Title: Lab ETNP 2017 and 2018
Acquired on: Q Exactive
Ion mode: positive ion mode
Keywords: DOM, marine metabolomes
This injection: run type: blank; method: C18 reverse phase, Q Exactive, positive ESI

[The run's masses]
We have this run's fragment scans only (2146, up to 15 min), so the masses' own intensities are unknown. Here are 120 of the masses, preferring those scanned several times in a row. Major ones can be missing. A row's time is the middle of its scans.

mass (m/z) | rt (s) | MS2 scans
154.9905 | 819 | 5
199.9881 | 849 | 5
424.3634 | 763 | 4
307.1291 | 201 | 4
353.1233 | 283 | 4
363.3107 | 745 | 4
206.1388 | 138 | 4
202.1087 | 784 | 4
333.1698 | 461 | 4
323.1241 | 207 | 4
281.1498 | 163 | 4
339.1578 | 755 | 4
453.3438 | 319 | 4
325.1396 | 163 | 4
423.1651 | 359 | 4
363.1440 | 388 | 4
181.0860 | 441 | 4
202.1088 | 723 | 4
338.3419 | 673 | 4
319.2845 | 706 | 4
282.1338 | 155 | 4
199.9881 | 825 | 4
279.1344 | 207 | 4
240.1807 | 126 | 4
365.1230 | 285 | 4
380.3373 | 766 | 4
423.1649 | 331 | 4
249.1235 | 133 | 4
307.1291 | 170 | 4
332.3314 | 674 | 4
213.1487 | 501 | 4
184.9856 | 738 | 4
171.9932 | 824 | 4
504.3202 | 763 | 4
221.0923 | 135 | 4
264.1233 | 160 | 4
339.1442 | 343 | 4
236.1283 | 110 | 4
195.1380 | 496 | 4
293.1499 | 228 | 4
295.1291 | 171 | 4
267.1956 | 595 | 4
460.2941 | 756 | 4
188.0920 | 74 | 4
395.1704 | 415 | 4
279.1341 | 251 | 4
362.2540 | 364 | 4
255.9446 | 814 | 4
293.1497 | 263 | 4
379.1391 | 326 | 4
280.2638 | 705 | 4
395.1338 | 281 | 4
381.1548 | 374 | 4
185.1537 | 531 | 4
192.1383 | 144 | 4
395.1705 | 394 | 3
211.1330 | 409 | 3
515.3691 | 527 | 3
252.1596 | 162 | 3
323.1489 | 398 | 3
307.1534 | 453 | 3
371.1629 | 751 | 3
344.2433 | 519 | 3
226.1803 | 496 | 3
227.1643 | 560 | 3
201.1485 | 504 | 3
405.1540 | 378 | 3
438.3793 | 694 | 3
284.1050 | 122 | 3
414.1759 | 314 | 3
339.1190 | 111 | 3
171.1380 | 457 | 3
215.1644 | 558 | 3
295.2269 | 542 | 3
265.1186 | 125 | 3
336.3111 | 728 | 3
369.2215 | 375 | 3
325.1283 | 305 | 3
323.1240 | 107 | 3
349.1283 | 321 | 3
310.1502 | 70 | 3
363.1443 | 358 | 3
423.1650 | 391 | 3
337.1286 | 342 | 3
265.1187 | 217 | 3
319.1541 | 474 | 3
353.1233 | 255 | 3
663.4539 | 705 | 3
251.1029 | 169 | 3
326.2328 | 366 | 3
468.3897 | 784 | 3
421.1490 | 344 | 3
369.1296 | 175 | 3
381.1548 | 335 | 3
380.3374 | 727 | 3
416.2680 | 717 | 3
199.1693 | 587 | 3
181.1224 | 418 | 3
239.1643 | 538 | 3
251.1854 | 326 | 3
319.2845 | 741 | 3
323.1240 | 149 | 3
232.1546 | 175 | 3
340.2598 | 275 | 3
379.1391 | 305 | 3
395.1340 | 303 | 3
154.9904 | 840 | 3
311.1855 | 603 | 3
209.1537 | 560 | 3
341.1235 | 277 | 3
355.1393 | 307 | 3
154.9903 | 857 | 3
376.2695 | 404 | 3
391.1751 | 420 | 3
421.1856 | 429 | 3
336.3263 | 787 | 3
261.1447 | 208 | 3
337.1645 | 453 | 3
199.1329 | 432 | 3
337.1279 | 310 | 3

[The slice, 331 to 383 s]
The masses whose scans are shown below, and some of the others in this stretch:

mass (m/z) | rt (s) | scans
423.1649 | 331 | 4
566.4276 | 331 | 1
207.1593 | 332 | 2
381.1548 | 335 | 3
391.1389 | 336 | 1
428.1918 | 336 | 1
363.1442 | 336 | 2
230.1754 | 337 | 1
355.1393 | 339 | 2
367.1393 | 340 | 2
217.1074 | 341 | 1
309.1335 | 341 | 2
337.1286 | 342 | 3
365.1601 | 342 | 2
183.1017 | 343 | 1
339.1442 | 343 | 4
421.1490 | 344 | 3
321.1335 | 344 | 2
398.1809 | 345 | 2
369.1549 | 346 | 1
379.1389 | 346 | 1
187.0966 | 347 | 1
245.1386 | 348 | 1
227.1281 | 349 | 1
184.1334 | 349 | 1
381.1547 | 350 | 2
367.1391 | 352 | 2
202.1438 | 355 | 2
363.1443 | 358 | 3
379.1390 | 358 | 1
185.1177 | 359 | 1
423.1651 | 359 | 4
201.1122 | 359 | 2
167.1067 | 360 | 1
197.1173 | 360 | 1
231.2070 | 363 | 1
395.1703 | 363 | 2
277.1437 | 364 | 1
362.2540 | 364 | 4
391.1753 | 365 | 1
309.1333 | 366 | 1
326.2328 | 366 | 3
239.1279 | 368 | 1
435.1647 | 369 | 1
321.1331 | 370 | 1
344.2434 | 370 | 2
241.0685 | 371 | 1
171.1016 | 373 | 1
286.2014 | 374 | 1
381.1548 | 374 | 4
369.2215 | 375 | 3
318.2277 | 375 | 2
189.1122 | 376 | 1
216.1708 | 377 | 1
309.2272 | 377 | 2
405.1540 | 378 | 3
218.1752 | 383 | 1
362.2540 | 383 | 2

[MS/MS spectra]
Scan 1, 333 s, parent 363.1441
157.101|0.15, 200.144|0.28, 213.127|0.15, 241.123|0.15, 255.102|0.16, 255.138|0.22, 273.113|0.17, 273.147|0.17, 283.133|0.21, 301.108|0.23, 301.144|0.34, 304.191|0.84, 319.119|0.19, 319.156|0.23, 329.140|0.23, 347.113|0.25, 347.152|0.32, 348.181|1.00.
C19H23O7+; most likely C19H22O7 as [M+H]+. No structure assigned. Confidence 0.82.
Assigned peaks: 347.113 C18H19O7+ loss of CH4 | 319.119 C17H19O6+ loss of C2H4O | 301.144 C18H21O4+ loss of CH2O3 | 301.108 C17H17O5+ loss of C2H6O2 | 283.133 C18H19O3+ loss of CH4O4 | 273.113 C16H17O4+ loss of C3H6O3 | 255.138 C17H19O2+ | 255.102 C16H15O3+ | 241.123 C16H17O2+ | 213.127 C15H17O+ | 157.101 C12H13+

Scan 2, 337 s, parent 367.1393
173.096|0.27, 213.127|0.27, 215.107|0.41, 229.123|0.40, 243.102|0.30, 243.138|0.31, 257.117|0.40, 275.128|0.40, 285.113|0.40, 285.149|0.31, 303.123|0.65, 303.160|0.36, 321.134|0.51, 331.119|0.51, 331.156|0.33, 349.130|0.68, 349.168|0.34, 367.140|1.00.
C18H23O8+; most likely C18H22O8 as [M+H]+. No structure assigned. Confidence 0.89.
Assigned peaks: 367.140 C18H23O8+ precursor | 349.130 C18H21O7+ loss of H2O | 331.119 C18H19O6+ loss of 2 H2O | 321.134 C17H21O6+ loss of CH2O2 | 303.123 C17H19O5+ loss of CH2O2 + H2O | 285.113 C17H17O4+ | 275.128 C16H19O4+ loss of C2H4O4 | 257.117 C16H17O3+ | 243.138 C16H19O2+ | 243.102 C15H15O3+ | 229.123 C15H17O2+ | 215.107 C14H15O2+ | 213.127 C15H17O+ | 173.096 C12H13O+

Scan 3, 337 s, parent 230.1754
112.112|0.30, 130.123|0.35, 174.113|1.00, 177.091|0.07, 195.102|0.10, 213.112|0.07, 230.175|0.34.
Likely Icaridin, CCC(C)OC(=O)N1CCCCC1CCO (C12H23NO3, [M+H]+). Confidence 0.81.
Possible structures for C12H23NO3 [M+H]+ (probability): Icaridin, CCC(C)OC(=O)N1CCCCC1CCO 81% | none of these 19%
Assigned peaks: 230.175 C12H24NO3+ precursor | 174.113 C8H16NO3+ loss of C4H8 | 130.123 C7H16NO+ | 112.112 C7H14N+

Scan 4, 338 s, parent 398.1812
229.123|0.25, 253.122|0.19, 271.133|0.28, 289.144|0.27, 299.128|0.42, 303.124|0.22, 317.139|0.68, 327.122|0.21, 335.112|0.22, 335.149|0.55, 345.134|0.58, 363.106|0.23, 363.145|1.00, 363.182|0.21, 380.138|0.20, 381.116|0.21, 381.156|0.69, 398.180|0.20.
C19H28NO8+; most likely C19H24O8 as [M+NH4]+. No structure assigned. Confidence 0.96.
Assigned peaks: 398.180 C19H28NO8+ precursor | 363.145 C19H23O7+ loss of H2O + NH3 | 345.134 C19H21O6+ loss of 2 H2O + NH3 | 335.149 C18H23O6+ loss of CH5NO2 | 327.122 C19H19O5+ | 317.139 C18H21O5+ | 299.128 C18H19O4+ | 289.144 C17H21O4+ | 271.133 C17H19O3+ | 253.122 C17H17O2+ | 229.123 C15H17O2+

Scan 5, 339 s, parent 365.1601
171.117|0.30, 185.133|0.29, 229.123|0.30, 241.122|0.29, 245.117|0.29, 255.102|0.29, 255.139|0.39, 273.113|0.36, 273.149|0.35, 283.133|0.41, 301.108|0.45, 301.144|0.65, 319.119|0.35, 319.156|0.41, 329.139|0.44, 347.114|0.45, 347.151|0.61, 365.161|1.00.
C19H25O7+; most likely C19H24O7 as [M+H]+. No structure assigned. Confidence 0.92.
Assigned peaks: 365.161 C19H25O7+ precursor | 329.139 C19H21O5+ loss of 2 H2O | 319.119 C17H19O6+ loss of C2H6O | 301.144 C18H21O4+ loss of CH2O2 + H2O | 301.108 C17H17O5+ | 283.133 C18H19O3+ | 273.149 C17H21O3+ loss of C2H4O4 | 273.113 C16H17O4+ loss of C3H8O3 | 255.139 C17H19O2+ | 255.102 C16H15O3+ | 245.117 C15H17O3+ | 241.122 C16H17O2+ | 229.123 C15H17O2+ | 185.133 C14H17+ | 171.117 C13H15+

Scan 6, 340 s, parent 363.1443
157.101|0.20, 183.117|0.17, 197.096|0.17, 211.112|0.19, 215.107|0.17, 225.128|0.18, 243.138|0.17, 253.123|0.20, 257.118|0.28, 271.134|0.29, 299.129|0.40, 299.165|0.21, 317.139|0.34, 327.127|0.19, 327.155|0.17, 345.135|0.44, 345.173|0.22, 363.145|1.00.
Composition C19H23O7+; not identified further. Confidence 0.99.
Assigned peaks: 363.145 C19H23O7+ precursor | 345.135 C19H21O6+ loss of H2O | 317.139 C18H21O5+ loss of CH2O2 | 299.129 C18H19O4+ loss of CH2O2 + H2O | 271.134 C17H19O3+ loss of C2H4O4 | 257.118 C16H17O3+ | 253.123 C17H17O2+ | 243.138 C16H19O2+ | 225.128 C16H17O+ | 215.107 C14H15O2+ | 211.112 C15H15O+ | 197.096 C14H13O+ | 183.117 C14H15+ | 157.101 C12H13+

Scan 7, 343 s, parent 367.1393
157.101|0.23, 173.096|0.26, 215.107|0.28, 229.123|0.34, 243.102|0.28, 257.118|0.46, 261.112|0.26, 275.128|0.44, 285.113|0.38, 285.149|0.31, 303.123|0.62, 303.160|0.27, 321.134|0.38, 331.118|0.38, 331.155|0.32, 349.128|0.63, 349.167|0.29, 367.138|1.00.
C18H23O8+; most likely C18H22O8 as [M+H]+. No structure assigned. Confidence 0.89.
Assigned peaks: 367.138 C18H23O8+ precursor | 349.128 C18H21O7+ loss of H2O | 331.118 C18H19O6+ loss of 2 H2O | 321.134 C17H21O6+ loss of CH2O2 | 303.123 C17H19O5+ loss of CH2O2 + H2O | 285.113 C17H17O4+ | 275.128 C16H19O4+ loss of C2H4O4 | 261.112 C15H17O4+ | 257.118 C16H17O3+ | 243.102 C15H15O3+ | 229.123 C15H17O2+ | 215.107 C14H15O2+ | 173.096 C12H13O+ | 157.101 C12H13+

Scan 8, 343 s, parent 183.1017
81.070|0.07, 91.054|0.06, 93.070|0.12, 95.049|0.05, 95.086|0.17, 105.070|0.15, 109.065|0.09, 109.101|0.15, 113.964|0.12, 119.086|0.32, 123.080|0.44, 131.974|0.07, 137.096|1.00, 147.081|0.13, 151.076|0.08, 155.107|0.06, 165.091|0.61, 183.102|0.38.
Composition C10H15O3+; not identified further. Confidence 1.00.
Assigned peaks: 183.102 C10H15O3+ precursor | 165.091 C10H13O2+ loss of H2O | 155.107 C9H15O2+ loss of CO | 151.076 C9H11O2+ loss of CH4O | 147.081 C10H11O+ loss of 2 H2O | 137.096 C9H13O+ loss of CH2O2 | 123.080 C8H11O+ loss of C2H4O2 | 119.086 C9H11+ loss of CH2O2 + H2O | 109.101 C8H13+ loss of C2H2O3 | 109.065 C7H9O+ loss of C3H6O2 | 105.070 C8H9+ loss of C2H6O3 | 95.086 C7H11+ loss of C3H4O3 | 95.049 C6H7O+ loss of C4H8O2 | 93.070 C7H9+ loss of C3H6O3 | 91.054 C7H7+ loss of C3H8O3 | 81.070 C6H9+

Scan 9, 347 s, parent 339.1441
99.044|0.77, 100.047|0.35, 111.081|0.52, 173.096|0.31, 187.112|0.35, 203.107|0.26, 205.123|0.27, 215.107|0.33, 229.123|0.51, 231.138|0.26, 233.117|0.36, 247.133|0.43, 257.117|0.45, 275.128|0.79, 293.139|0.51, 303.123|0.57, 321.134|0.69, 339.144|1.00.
C17H23O7+; most likely C17H22O7 as [M+H]+. No structure assigned. Confidence 0.94.
Assigned peaks: 339.144 C17H23O7+ precursor | 321.134 C17H21O6+ loss of H2O | 303.123 C17H19O5+ loss of 2 H2O | 293.139 C16H21O5+ loss of CH2O2 | 275.128 C16H19O4+ loss of CH2O2 + H2O | 257.117 C16H17O3+ | 247.133 C15H19O3+ loss of C2H4O4 | 233.117 C14H17O3+ | 231.138 C15H19O2+ | 229.123 C15H17O2+ | 215.107 C14H15O2+ | 205.123 C13H17O2+ | 203.107 C13H15O2+ | 187.112 C13H15O+ | 173.096 C12H13O+ | 111.081 C7H11O+ | 99.044 C5H7O2+

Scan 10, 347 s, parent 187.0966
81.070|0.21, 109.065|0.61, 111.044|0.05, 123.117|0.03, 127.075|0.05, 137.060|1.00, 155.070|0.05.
Composition C9H15O4+; not identified further. Confidence 1.00.
Assigned peaks: 155.070 C8H11O3+ loss of CH4O | 137.060 C8H9O2+ | 127.075 C7H11O2+ loss of C2H4O2 | 111.044 C6H7O2+ loss of C3H8O2 | 109.065 C7H9O+ loss of C2H6O3 | 81.070 C6H9+

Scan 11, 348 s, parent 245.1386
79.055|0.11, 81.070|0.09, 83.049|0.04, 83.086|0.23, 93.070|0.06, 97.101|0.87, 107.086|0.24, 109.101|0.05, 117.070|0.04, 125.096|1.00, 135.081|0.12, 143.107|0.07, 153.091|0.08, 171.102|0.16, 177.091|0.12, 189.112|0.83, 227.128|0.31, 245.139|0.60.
Composition C12H21O5+; not identified further. Confidence 0.99.
Assigned peaks: 245.139 C12H21O5+ precursor | 227.128 C12H19O4+ loss of H2O | 189.112 C9H17O4+ loss of C3H4O | 177.091 C11H13O2+ | 171.102 C9H15O3+ loss of C3H6O2 | 153.091 C9H13O2+ loss of C3H8O3 | 143.107 C8H15O2+ | 135.081 C9H11O+ | 125.096 C8H13O+ | 117.070 C9H9+ | 109.101 C8H13+ | 107.086 C8H11+ | 97.101 C7H13+ | 93.070 C7H9+ | 83.086 C6H11+ | 81.070 C6H9+ | 79.055 C6H7+

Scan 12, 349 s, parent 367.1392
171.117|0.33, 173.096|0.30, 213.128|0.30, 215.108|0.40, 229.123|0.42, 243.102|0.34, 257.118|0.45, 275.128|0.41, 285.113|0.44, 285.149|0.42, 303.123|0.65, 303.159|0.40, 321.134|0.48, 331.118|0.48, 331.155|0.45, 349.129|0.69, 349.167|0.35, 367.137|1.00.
C18H23O8+; most likely C18H22O8 as [M+H]+. No structure assigned. Confidence 0.89.
Assigned peaks: 367.137 C18H23O8+ precursor | 349.129 C18H21O7+ loss of H2O | 331.118 C18H19O6+ loss of 2 H2O | 321.134 C17H21O6+ loss of CH2O2 | 303.123 C17H19O5+ loss of CH2O2 + H2O | 285.113 C17H17O4+ | 275.128 C16H19O4+ loss of C2H4O4 | 257.118 C16H17O3+ | 243.102 C15H15O3+ | 229.123 C15H17O2+ | 215.108 C14H15O2+ | 213.128 C15H17O+ | 173.096 C12H13O+ | 171.117 C13H15+

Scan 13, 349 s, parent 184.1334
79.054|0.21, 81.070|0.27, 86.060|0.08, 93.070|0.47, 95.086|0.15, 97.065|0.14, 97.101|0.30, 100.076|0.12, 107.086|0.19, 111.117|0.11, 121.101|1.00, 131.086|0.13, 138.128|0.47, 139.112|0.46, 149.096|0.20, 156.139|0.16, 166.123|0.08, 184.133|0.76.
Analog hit: Sebacic acid | O=C(O)CCCCCCCCC(=O)O | [M+H-H2O]+ | delta -0.9840 | +HN -O. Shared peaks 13, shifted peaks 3. Ion formula C10H18NO2+. The scaffold is a hypothesis.
Assigned peaks: 184.133 C10H18NO2+ precursor | 166.123 C10H16NO+ loss of H2O | 156.139 C9H18NO+ loss of CO | 149.096 C10H13O+ loss of H2O + NH3 | 139.112 C9H15O+ loss of CH3NO | 138.128 C9H16N+ loss of CH2O2 | 131.086 C10H11+ loss of 2 H2O + NH3 | 121.101 C9H13+ loss of CH5NO2 | 111.117 C8H15+ loss of C2H3NO2 | 107.086 C8H11+ loss of C2H7NO2 | 97.101 C7H13+ loss of C3H5NO2 | 97.065 C6H9O+ loss of C4H9NO | 95.086 C7H11+ loss of C3H7NO2 | 93.070 C7H9+ loss of C3H9NO2 | 81.070 C6H9+ | 79.054 C6H7+

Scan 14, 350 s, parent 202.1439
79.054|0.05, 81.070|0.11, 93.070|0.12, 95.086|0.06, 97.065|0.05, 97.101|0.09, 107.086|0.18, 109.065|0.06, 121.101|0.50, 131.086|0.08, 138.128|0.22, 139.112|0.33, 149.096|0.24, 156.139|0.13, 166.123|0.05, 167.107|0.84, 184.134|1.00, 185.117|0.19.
Composition C10H20NO3+; not identified further. Confidence 1.00. Likely class: Fatty Acyls.
Assigned peaks: 185.117 C10H17O3+ loss of NH3 | 184.134 C10H18NO2+ loss of H2O | 167.107 C10H15O2+ loss of H2O + NH3 | 166.123 C10H16NO+ loss of 2 H2O | 156.139 C9H18NO+ loss of CH2O2 | 149.096 C10H13O+ loss of 2 H2O + NH3 | 139.112 C9H15O+ loss of CH5NO2 | 138.128 C9H16N+ loss of CH2O2 + H2O | 131.086 C10H11+ | 121.101 C9H13+ | 109.065 C7H9O+ | 107.086 C8H11+ | 97.101 C7H13+ | 97.065 C6H9O+ | 95.086 C7H11+ | 93.070 C7H9+ | 81.070 C6H9+ | 79.054 C6H7+

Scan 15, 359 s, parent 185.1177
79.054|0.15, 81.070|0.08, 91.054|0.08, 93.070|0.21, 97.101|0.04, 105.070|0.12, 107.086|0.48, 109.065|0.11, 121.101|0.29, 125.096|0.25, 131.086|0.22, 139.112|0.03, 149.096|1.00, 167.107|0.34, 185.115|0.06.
Composition C10H17O3+; not identified further. Confidence 1.00.
Assigned peaks: 185.115 C10H17O3+ precursor | 167.107 C10H15O2+ loss of H2O | 149.096 C10H13O+ loss of 2 H2O | 131.086 C10H11+ loss of 3 H2O | 125.096 C8H13O+ loss of C2H4O2 | 121.101 C9H13+ loss of CH2O2 + H2O | 109.065 C7H9O+ loss of C3H8O2 | 107.086 C8H11+ loss of C2H6O3 | 105.070 C8H9+ | 93.070 C7H9+ loss of C3H8O3 | 91.054 C7H7+ | 81.070 C6H9+ | 79.054 C6H7+

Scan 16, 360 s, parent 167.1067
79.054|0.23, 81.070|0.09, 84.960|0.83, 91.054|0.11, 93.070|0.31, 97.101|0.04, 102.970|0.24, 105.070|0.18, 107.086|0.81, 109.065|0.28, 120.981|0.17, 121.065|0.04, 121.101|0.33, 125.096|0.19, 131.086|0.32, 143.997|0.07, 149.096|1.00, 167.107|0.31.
Composition C10H15O2+; not identified further. Possibly formed in the source. Confidence 1.00.
Assigned peaks: 167.107 C10H15O2+ precursor | 149.096 C10H13O+ loss of H2O | 131.086 C10H11+ loss of 2 H2O | 125.096 C8H13O+ loss of C2H2O | 121.101 C9H13+ loss of CH2O2 | 109.065 C7H9O+ loss of C3H6O | 107.086 C8H11+ loss of C2H4O2 | 105.070 C8H9+ loss of C2H6O2 | 93.070 C7H9+ loss of C3H6O2 | 91.054 C7H7+ loss of C3H8O2 | 81.070 C6H9+ loss of C4H6O2 | 79.054 C6H7+ loss of C4H8O2

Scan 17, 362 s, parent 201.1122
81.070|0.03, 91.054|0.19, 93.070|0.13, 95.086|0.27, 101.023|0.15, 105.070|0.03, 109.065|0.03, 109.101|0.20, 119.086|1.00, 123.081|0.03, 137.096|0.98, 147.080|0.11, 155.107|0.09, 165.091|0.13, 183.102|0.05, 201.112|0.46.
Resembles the [M+H]+ spectrum of Azelaic acid (O=C(O)CCCCCCCC(=O)O, m/z 189.1121); the precursor differs by +C. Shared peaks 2, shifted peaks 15. Formula C10H16O4, [M+H]+. The scaffold is a hypothesis.
Assigned peaks: 201.112 C10H17O4+ precursor | 183.102 C10H15O3+ loss of H2O | 165.091 C10H13O2+ loss of 2 H2O | 155.107 C9H15O2+ loss of CH2O2 | 147.080 C10H11O+ loss of 3 H2O | 137.096 C9H13O+ loss of CH2O2 + H2O | 123.081 C8H11O+ loss of C2H6O3 | 119.086 C9H11+ | 109.101 C8H13+ loss of C2H4O4 | 105.070 C8H9+ | 95.086 C7H11+ | 93.070 C7H9+ | 91.054 C7H7+ | 81.070 C6H9+

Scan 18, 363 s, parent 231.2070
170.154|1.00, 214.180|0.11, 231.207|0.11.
C12H27N2O2+; most likely C12H26N2O2 as [M+H]+. No structure assigned. Confidence 0.99.
Possible structures for C12H26N2O2 [M+H]+ (probability): N-[2-(2-hydroxyethylamino)ethyl]octanamide, CCCCCCCC(=O)NCCNCCO 15% | none of these 85%
Assigned peaks: 231.207 C12H27N2O2+ precursor | 214.180 C12H24NO2+ loss of NH3 | 170.154 C10H20NO+ loss of C2H7NO

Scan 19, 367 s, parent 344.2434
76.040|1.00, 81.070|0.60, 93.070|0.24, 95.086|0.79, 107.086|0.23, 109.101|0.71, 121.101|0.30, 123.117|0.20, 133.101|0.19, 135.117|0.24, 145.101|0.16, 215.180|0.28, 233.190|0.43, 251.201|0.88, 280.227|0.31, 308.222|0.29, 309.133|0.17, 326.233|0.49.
C18H34NO5+; most likely C18H33NO5 as [M+H]+. No structure assigned. Confidence 0.98. Likely class: Carboxylic acids and derivatives.
Possible structures for C18H33NO5 [M+H]+ (probability): O=C(O)CNC(=O)CCCCCCCCC(=O)CCCCCCO (in silico) 9% | 16-(carboxymethylamino)-16-oxohexadecanoic acid, O=C(O)CCCCCCCCCCCCCCC(=O)NCC(=O)O (in silico) 3% | none of these 88%
Assigned peaks: 326.233 C18H32NO4+ loss of H2O | 308.222 C18H30NO3+ loss of 2 H2O | 280.227 C17H30NO2+ loss of CH2O2 + H2O | 251.201 C16H27O2+ loss of C2H7NO3 | 233.190 C16H25O+ | 215.180 C16H23+ | 145.101 C11H13+ | 135.117 C10H15+ | 133.101 C10H13+ | 123.117 C9H15+ | 121.101 C9H13+ | 109.101 C8H13+ | 107.086 C8H11+ | 95.086 C7H11+ | 93.070 C7H9+ | 81.070 C6H9+ | 76.040 C2H6NO2+

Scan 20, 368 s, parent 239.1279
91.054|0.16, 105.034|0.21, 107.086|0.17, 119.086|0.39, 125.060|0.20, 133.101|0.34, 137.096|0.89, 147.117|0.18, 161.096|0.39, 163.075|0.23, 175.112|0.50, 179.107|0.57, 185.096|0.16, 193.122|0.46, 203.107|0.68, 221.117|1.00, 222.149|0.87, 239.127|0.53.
C13H19O4+; most likely C13H18O4 as [M+H]+. No structure assigned. Confidence 0.72.
Possible structures for C13H18O4 [M+H]+ (probability): CC12CCC(=O)C(CCC(=O)O)C1CCC2=O 19% | none of these 81%
Assigned peaks: 239.127 C13H19O4+ precursor | 221.117 C13H17O3+ loss of H2O | 203.107 C13H15O2+ loss of 2 H2O | 193.122 C12H17O2+ loss of CH2O2 | 185.096 C13H13O+ loss of 3 H2O | 179.107 C11H15O2+ loss of C2H4O2 | 175.112 C12H15O+ loss of CH2O2 + H2O | 163.075 C10H11O2+ loss of C3H8O2 | 161.096 C11H13O+ loss of C2H6O3 | 147.117 C11H15+ loss of C2H4O4 | 137.096 C9H13O+ | 133.101 C10H13+ | 125.060 C7H9O2+ | 119.086 C9H11+ | 107.086 C8H11+ | 105.034 C7H5O+ | 91.054 C7H7+

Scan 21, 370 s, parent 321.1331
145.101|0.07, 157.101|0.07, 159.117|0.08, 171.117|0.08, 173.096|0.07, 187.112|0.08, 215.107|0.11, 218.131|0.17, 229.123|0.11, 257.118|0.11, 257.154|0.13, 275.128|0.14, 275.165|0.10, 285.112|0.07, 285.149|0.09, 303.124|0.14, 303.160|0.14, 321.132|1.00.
C17H21O6+; most likely C17H20O6 as [M+H]+. No structure assigned. Confidence 0.87.
Assigned peaks: 321.132 C17H21O6+ precursor | 303.124 C17H19O5+ loss of H2O | 285.112 C17H17O4+ loss of 2 H2O | 275.128 C16H19O4+ loss of CH2O2 | 257.118 C16H17O3+ loss of CH2O2 + H2O | 229.123 C15H17O2+ loss of C2H4O4 | 218.131 C14H18O2+• | 215.107 C14H15O2+ | 187.112 C13H15O+ | 173.096 C12H13O+ | 171.117 C13H15+ | 159.117 C12H15+ | 157.101 C12H13+ | 145.101 C11H13+

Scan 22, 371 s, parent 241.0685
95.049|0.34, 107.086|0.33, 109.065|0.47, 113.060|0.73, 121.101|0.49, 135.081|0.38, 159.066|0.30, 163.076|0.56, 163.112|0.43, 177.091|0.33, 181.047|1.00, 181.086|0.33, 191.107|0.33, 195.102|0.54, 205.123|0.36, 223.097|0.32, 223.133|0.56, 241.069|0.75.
Tentatively triacetin, CC(=O)OCC(COC(C)=O)OC(C)=O or a related isomer (C9H14O6, [M+Na]+). Confidence 0.69.
Possible structures for C9H14O6 [M+Na]+ (probability): triacetin, CC(=O)OCC(COC(C)=O)OC(C)=O 16% | none of these 84%
Assigned peaks: 241.069 C9H14NaO6+ precursor | 181.047 C7H10NaO4+ loss of C2H4O2 | 159.066 C7H11O4+ loss of C2H3NaO2 | 113.060 C6H9O2+ | 109.065 C7H9O+ | 95.049 C6H7O+

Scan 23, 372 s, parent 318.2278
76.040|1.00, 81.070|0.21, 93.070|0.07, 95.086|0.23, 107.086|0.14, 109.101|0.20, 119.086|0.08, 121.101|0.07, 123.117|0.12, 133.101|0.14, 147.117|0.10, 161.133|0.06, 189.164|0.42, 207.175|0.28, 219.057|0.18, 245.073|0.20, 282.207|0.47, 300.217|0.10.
C16H32NO5+; most likely C16H31NO5 as [M+H]+. No structure assigned. Confidence 0.97. Likely class: Carboxylic acids and derivatives.
Assigned peaks: 300.217 C16H30NO4+ loss of H2O | 282.207 C16H28NO3+ loss of 2 H2O | 207.175 C14H23O+ | 189.164 C14H21+ | 161.133 C12H17+ | 147.117 C11H15+ | 133.101 C10H13+ | 123.117 C9H15+ | 121.101 C9H13+ | 119.086 C9H11+ | 109.101 C8H13+ | 107.086 C8H11+ | 95.086 C7H11+ | 93.070 C7H9+ | 81.070 C6H9+ | 76.040 C2H6NO2+

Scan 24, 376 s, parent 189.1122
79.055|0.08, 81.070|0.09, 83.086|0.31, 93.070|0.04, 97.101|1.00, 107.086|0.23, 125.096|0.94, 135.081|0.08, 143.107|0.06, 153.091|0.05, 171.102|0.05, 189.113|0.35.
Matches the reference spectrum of Azelaic acid. Formula C9H16O4, ion [M+H]+, structure O=C(O)CCCCCCCC(=O)O. Lipid shorthand: FA 9:1;O2.
Assigned peaks: 189.113 C9H17O4+ precursor | 171.102 C9H15O3+ loss of H2O | 153.091 C9H13O2+ loss of 2 H2O | 143.107 C8H15O2+ loss of CH2O2 | 135.081 C9H11O+ loss of 3 H2O | 125.096 C8H13O+ loss of CH2O2 + H2O | 107.086 C8H11+ | 97.101 C7H13+ loss of C2H4O4 | 93.070 C7H9+ | 83.086 C6H11+ | 81.070 C6H9+ | 79.055 C6H7+

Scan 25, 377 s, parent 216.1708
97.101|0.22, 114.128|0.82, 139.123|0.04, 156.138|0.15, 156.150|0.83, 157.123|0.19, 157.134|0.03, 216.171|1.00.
Composition C10H22N3O2+; not identified further. Confidence 1.00. Likely class: Carboxylic acids and derivatives.
Assigned peaks: 216.171 C10H22N3O2+ precursor | 157.123 C9H17O2+ loss of CH5N3 | 156.150 C8H18N3+ loss of C2H4O2 | 156.138 C9H18NO+ loss of CH4N2O | 139.123 C8H15N2+ loss of C2H7NO2 | 114.128 C7H16N+ | 97.101 C7H13+

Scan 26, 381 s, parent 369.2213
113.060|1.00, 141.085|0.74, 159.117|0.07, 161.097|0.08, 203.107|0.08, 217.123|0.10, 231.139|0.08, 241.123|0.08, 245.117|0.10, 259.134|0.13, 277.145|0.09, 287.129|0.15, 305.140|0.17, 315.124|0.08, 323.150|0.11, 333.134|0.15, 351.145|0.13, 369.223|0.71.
By mass alone: 159.117 C12H15+, 113.060 C6H9O2+. No confident formula. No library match.

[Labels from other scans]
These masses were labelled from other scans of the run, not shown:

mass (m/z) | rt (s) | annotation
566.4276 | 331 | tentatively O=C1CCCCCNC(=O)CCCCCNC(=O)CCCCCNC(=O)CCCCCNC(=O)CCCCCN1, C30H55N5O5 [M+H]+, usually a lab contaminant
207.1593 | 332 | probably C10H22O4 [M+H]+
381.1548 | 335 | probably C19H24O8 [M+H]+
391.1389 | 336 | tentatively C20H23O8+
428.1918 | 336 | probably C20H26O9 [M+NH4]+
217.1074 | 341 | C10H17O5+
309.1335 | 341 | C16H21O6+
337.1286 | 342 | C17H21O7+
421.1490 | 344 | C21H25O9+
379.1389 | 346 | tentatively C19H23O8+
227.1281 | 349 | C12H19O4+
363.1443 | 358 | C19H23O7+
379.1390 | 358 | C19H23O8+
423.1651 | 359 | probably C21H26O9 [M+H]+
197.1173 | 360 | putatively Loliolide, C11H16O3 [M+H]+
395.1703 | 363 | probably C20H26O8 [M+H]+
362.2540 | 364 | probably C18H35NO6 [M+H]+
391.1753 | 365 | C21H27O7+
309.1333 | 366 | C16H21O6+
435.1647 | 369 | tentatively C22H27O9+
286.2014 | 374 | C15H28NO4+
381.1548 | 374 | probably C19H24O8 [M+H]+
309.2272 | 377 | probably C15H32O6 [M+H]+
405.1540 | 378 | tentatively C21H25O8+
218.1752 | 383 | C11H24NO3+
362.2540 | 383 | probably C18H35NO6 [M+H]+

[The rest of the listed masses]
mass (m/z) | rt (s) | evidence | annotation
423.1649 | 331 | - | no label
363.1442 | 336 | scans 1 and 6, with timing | probably [M+H-H2O]+ of the molecule that gives 381.1548 (C19H24O8)
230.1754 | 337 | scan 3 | likely Icaridin, C12H23NO3 [M+H]+
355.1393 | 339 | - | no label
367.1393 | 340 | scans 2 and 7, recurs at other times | probably C18H22O8 [M+H]+ (perhaps background, or a peak's tail)
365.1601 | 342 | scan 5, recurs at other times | probably C19H24O7 [M+H]+ (perhaps background, or a peak's tail)
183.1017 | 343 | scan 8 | C10H15O3+
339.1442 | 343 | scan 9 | probably C17H22O7 [M+H]+
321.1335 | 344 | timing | probably [M+H-H2O]+ of the molecule that gives 339.1442 (C17H22O7)
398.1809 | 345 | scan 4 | probably C19H24O8 [M+NH4]+
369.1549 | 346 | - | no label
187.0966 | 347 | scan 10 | C9H15O4+
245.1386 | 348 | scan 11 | C12H21O5+
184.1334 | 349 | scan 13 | C10H18NO2+
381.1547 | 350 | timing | probably [M+H]+ of the molecule that gives 398.1809 (C19H24O8)
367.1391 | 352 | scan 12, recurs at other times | probably C18H22O8 [M+H]+ (perhaps background, or a peak's tail)
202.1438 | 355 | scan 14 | C10H20NO3+
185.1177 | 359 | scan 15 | C10H17O3+
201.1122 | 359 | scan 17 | probably C10H16O4 [M+H]+
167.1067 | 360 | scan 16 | C10H15O2+
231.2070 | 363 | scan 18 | probably C12H26N2O2 [M+H]+
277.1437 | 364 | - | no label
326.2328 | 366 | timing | probably [M+H-H2O]+ of the molecule that gives 344.2434 (C18H33NO5)
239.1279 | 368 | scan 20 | probably C13H18O4 [M+H]+
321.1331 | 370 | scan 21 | probably C17H20O6 [M+H]+
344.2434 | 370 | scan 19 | probably C18H33NO5 [M+H]+
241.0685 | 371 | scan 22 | tentatively triacetin or an isomer, C9H14O6 [M+Na]+
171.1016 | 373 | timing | probably [M+H-H2O]+ of the molecule that gives 189.1122 (putatively Azelaic acid)
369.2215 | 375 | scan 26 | no label
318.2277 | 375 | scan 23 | probably C16H31NO5 [M+H]+
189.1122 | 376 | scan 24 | putatively Azelaic acid, C9H16O4 [M+H]+
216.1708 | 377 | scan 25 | C10H22N3O2+

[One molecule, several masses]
- At 335 s, 2 masses probably come from one molecule, C19H24O8: 381.1548 [M+H]+ and 363.1442 [M+H-H2O]+.
- At 343 s, 2 masses probably come from one molecule, C17H22O7: 339.1442 [M+H]+ and 321.1335 [M+H-H2O]+.
- At 345 s, 2 masses probably come from one molecule, C19H24O8: 398.1809 [M+NH4]+ and 381.1547 [M+H]+.
- At 370 s, 2 masses probably come from one molecule, C18H33NO5: 344.2434 [M+H]+ and 326.2328 [M+H-H2O]+.
- At 376 s, 2 masses probably come from one molecule, putatively Azelaic acid (C9H16O4): 189.1122 [M+H]+ and 171.1016 [M+H-H2O]+.